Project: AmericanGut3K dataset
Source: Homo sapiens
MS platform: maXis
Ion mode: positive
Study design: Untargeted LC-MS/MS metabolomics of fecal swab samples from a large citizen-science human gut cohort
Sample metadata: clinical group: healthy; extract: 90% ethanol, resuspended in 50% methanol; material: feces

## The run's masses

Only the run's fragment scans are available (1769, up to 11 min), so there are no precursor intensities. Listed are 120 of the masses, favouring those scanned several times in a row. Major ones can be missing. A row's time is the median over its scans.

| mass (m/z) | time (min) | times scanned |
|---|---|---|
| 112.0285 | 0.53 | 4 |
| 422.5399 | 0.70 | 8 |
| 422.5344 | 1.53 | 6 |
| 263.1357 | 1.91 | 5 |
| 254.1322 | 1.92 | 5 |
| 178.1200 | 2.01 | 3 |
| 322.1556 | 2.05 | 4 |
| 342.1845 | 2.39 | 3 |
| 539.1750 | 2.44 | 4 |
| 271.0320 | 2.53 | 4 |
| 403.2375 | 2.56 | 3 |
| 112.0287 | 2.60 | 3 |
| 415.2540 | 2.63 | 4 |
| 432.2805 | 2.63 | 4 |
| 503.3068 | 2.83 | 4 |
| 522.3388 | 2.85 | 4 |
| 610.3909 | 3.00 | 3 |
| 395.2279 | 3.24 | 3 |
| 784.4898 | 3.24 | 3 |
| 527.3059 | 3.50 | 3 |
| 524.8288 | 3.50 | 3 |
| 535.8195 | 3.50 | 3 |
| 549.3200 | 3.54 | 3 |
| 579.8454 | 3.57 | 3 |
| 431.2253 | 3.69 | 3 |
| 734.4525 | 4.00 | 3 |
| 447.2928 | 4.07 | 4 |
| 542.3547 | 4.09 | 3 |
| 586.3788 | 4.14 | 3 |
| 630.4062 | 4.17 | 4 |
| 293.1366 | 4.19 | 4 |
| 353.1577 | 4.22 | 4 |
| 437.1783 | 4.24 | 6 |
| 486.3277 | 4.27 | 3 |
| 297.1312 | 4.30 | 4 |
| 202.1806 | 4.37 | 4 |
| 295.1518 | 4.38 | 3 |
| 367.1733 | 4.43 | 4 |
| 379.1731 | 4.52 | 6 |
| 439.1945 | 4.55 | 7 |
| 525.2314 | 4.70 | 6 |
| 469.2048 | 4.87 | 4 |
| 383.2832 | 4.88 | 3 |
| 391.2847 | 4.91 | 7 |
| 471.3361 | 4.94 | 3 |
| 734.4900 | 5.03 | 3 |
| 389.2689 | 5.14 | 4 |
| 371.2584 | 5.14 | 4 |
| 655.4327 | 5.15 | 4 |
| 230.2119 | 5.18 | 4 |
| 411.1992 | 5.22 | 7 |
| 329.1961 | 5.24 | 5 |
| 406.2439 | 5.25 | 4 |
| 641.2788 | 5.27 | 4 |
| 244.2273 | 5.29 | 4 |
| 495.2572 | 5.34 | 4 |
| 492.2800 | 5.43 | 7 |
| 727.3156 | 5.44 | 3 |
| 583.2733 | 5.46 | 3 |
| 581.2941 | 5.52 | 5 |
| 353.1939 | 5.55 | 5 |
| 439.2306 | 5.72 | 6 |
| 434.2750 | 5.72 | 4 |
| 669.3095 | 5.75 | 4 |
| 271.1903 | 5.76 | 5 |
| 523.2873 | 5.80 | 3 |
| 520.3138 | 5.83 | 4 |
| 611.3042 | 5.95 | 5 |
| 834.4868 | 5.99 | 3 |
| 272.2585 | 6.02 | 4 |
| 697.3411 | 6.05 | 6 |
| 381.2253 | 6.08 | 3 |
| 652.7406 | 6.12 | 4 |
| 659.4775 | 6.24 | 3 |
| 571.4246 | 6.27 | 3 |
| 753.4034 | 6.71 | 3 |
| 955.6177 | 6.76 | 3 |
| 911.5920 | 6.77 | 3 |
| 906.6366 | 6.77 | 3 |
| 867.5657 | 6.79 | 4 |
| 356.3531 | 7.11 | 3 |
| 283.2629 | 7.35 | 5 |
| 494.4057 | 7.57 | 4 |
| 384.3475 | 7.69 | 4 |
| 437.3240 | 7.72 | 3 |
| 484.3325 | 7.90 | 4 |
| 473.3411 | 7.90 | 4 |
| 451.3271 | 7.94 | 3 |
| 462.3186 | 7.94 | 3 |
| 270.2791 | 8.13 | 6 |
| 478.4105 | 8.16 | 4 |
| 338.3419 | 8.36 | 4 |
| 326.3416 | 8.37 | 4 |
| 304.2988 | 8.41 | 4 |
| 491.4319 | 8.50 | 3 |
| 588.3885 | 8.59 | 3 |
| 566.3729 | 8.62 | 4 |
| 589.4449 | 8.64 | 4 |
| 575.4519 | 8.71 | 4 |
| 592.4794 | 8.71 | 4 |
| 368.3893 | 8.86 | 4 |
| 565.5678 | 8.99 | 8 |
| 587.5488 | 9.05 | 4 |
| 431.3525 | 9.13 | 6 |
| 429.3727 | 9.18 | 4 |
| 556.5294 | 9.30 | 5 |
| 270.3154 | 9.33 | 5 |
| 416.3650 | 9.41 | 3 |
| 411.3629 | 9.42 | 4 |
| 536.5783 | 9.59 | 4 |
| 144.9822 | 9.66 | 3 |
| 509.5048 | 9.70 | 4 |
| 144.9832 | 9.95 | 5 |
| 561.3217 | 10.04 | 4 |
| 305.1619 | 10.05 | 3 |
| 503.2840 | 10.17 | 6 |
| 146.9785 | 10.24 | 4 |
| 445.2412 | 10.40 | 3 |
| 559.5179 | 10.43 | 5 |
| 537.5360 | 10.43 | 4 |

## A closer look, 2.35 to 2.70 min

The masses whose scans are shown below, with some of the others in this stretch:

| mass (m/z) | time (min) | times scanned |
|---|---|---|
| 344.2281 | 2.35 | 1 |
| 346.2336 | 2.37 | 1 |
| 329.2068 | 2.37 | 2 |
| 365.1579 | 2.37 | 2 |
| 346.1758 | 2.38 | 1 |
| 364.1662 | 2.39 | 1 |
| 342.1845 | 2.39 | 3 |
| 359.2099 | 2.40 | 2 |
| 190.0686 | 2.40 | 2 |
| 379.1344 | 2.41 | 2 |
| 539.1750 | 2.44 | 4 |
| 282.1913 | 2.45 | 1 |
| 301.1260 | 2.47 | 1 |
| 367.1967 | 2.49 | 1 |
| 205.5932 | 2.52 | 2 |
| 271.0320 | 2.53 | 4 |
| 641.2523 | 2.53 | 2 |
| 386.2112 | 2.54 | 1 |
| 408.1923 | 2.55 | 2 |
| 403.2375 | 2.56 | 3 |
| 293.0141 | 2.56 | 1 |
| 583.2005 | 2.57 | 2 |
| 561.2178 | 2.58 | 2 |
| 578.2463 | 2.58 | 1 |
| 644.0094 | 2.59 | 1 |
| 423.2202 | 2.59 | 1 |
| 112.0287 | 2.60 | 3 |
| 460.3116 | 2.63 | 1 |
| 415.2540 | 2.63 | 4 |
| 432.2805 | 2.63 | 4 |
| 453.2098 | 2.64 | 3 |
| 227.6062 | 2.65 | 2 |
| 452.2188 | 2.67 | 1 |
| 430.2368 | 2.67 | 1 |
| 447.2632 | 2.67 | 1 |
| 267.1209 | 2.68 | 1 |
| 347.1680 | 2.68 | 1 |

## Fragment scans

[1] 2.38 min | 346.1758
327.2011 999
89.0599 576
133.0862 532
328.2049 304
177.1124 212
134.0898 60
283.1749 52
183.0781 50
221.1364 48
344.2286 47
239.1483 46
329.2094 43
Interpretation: Ion formula probably C18H24N3O4+. This scan alone may not settle the call.

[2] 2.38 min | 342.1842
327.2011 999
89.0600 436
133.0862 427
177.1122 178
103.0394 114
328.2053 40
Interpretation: Probably not a sample metabolite as such: magnesium adduct ion, MgC18H28N3S+.

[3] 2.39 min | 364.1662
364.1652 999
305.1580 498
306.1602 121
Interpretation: Composition C21H22N3O3+; not identified further. This scan alone may not settle the call.

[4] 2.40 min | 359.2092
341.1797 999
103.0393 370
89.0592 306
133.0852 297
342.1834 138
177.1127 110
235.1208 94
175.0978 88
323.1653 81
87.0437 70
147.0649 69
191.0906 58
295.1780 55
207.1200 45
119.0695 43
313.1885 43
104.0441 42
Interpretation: Probably not a sample metabolite as such: magnesium adduct ion, MgC17H35O4S+.

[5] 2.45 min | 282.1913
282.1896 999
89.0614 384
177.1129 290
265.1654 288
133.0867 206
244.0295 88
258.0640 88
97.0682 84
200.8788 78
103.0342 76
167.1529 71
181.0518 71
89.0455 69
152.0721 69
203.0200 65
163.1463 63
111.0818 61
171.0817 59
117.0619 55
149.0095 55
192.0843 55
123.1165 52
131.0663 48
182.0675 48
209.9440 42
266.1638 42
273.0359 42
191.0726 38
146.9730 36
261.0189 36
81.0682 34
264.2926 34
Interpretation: Composition C12H28NO6+; not identified further. This scan alone may not settle the call.

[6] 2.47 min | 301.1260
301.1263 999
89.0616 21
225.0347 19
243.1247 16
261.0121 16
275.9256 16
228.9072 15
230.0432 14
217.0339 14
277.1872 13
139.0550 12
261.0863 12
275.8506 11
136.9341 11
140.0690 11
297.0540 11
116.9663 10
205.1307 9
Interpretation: Ion formula probably C12H22NaO7+. This ion alone may not settle the call.

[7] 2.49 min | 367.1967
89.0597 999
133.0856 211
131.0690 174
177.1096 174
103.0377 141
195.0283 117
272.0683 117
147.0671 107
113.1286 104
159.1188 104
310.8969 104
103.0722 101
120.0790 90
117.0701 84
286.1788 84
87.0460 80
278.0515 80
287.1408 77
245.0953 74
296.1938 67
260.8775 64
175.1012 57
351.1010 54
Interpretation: Ion formula probably C16H31O9+.
Peaks:
- 89.0597 = C4H9O2+
- 103.0377 = C4H7O3+
- 117.0701 = C9H9+
- 131.0690 = C6H11O3+
- 195.0283 = C9H7O5+

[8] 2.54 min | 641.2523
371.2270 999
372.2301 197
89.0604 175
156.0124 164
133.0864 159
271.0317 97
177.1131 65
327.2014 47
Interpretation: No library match. Formula: undetermined. Small ions: 89.0604 C4H9O2+. Possible markers: 89.0604 (polyethylene glycol unit).

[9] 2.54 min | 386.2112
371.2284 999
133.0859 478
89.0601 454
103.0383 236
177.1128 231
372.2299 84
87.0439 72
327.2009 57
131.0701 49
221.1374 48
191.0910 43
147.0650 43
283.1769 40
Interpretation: Probably not a sample metabolite as such: magnesium adduct ion, MgC13H34N2O9+. This scan alone may not settle the call.

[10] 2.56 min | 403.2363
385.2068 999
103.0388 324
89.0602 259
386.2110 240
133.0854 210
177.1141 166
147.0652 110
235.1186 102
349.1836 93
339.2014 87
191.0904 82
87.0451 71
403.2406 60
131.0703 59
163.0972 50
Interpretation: Probably not a sample metabolite as such: magnesium adduct ion, MgC14H36N4O6Na+.

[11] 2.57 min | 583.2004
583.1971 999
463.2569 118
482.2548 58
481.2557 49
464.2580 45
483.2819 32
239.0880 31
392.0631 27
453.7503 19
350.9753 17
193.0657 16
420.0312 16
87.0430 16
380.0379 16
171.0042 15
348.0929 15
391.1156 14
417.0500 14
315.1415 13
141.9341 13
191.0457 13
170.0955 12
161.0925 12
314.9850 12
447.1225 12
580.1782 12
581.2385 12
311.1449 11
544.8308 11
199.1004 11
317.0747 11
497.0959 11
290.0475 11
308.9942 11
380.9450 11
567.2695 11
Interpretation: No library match. Formula: undetermined. Small ions: 170.0955 C12H12N+, 87.0430 C4H7O2+.

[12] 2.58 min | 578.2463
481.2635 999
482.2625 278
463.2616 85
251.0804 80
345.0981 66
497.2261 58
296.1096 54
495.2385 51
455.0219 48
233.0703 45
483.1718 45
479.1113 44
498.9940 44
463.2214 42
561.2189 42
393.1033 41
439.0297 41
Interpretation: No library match. Formula: undetermined.

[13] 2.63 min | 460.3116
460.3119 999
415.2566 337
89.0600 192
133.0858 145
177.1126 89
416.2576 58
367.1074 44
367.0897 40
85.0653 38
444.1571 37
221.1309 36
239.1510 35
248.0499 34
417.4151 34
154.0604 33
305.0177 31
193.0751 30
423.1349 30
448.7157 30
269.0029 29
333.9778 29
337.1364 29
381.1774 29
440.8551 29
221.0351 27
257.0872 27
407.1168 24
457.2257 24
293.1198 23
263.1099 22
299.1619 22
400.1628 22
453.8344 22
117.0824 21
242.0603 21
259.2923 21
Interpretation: Ion formula probably C20H46NO10+. This scan alone may not settle the call.

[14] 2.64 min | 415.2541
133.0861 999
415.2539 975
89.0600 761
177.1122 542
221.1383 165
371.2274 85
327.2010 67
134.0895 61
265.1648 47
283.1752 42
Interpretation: [M+H]+ of Nonaethylene glycol (C18H38O10); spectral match. OCCOCCOCCOCCOCCOCCOCCOCCOCCO. (Organic oxygen compounds > Organooxygen compounds).
Peaks:
- 89.0600 = C4H9O2+
- 221.1383 = C10H21O5+
- 265.1648 = C12H25O6+
- 283.1752 = C12H27O7+
- 327.2010 = C14H31O8+ (C4H8O2 lost)
- 371.2274 = C16H35O9+ (C2H4O lost)
- 415.2539 = C18H39O10+ precursor

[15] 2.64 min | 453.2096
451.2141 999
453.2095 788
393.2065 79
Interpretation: Elutes with scan 14, and together they fit one molecule, C18H38O10, as [M+H]+ there and [M+K]+ here. So this ion is probably C18H38KO10+.

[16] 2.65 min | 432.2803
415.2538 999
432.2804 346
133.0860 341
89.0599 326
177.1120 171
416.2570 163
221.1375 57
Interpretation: Elutes with scan 14, and together they fit one molecule, C18H38O10, as [M+H]+ there and [M+NH4]+ here. [M+NH4]+ of C18H38O10, probably Nonaethylene glycol, OCCOCCOCCOCCOCCOCCOCCOCCOCCO. Class: Organooxygen compounds.
Peaks:
- 89.0599 = C4H9O2+
- 221.1375 = C10H21O5+
- 415.2538 = C18H39O10+ (NH3 lost)
- 432.2804 = C18H42NO10+ precursor
Candidates for C18H38O10 [M+NH4]+, with the chance of each:
- 0.87 Nonaethylene glycol, OCCOCCOCCOCCOCCOCCOCCOCCOCCO
- 0.13 none of these

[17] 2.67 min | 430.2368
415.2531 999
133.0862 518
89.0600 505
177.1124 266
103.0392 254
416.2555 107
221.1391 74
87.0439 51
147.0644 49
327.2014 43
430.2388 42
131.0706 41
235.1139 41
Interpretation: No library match. Formula: undetermined. Small ions: 103.0392 C4H7O3+, 89.0600 C4H9O2+, 87.0439 C4H7O2+. Possible markers: 89.0600 (polyethylene glycol unit).

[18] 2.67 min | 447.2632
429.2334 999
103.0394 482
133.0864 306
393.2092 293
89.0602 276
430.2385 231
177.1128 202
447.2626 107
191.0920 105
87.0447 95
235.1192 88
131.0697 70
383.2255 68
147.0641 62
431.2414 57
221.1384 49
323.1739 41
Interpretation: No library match. Formula: undetermined. Small ions: 103.0394 C4H7O3+, 89.0602 C4H9O2+, 87.0447 C4H7O2+. Possible markers: 89.0602 (polyethylene glycol unit).

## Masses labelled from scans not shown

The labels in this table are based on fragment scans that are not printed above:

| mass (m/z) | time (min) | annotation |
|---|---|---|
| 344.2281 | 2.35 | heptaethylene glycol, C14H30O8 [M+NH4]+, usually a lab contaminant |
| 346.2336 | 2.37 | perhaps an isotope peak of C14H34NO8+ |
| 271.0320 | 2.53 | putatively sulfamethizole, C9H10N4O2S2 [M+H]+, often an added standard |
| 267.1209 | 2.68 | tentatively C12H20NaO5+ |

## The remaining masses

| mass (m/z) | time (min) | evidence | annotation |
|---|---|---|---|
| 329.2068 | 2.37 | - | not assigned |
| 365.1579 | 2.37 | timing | probably [M+K]+ of the molecule that gives 344.2281 (heptaethylene glycol), usually a lab contaminant |
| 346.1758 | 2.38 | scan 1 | tentatively C18H24N3O4+ |
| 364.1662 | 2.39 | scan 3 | probably C21H22N3O3+ |
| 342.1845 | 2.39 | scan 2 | probably a magnesium adduct ion, in a PEG-type series, so probably a contaminant |
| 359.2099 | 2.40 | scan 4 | probably a magnesium adduct ion, in a PEG-type series, so probably a contaminant |
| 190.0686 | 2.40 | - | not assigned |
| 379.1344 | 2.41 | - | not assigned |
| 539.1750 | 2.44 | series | probably a PEG-type polymer or detergent, in a series 44.026 Da apart in neutral mass |
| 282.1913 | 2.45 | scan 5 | probably C12H28NO6+ |
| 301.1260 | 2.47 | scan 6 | tentatively C12H22NaO7+ |
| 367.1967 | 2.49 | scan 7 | tentatively C16H31O9+ |
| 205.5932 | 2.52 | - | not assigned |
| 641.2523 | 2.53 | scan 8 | not assigned |
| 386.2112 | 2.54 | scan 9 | probably a magnesium adduct ion, in a PEG-type series, so probably a contaminant |
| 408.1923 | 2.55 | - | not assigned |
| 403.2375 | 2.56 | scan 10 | probably a magnesium adduct ion, in a PEG-type series, so probably a contaminant |
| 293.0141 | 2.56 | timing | probably [M+Na]+ of the molecule that gives 271.0320 (putatively sulfamethizole), often an added standard |
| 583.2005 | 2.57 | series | probably a PEG-type polymer or detergent, in a series 44.026 Da apart in neutral mass |
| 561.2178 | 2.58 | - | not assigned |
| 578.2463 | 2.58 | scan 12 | not assigned |
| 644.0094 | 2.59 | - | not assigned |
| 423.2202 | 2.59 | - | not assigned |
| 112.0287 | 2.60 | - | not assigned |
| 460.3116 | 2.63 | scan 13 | tentatively C20H46NO10+ |
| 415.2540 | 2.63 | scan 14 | putatively Nonaethylene glycol, C18H38O10 [M+H]+, usually a lab contaminant |
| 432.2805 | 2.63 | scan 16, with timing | probably [M+NH4]+ of the molecule that gives 415.2540 (putatively Nonaethylene glycol), usually a lab contaminant |
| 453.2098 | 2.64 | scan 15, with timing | probably [M+K]+ of the molecule that gives 415.2540 (putatively Nonaethylene glycol), usually a lab contaminant |
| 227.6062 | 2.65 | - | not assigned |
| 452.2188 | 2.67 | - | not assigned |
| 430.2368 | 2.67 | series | probably a PEG-type polymer or detergent, in a series 44.026 Da apart in neutral mass |
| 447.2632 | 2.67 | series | probably a PEG-type polymer or detergent, in a series 44.026 Da apart in neutral mass |
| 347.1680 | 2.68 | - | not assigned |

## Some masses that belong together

- At 2.35 min, 2 masses probably come from one molecule, heptaethylene glycol (C14H30O8), usually a lab contaminant: 344.2281 [M+NH4]+ and 365.1579 [M+K]+.
- At 2.53 min, 2 masses probably come from one molecule, putatively sulfamethizole (C9H10N4O2S2), often an added standard: 271.0320 [M+H]+ and 293.0141 [M+Na]+.
- At 2.63 min, 3 masses probably come from one molecule, putatively Nonaethylene glycol (C18H38O10), usually a lab contaminant: 415.2540 [M+H]+, 432.2805 [M+NH4]+ and 453.2098 [M+K]+.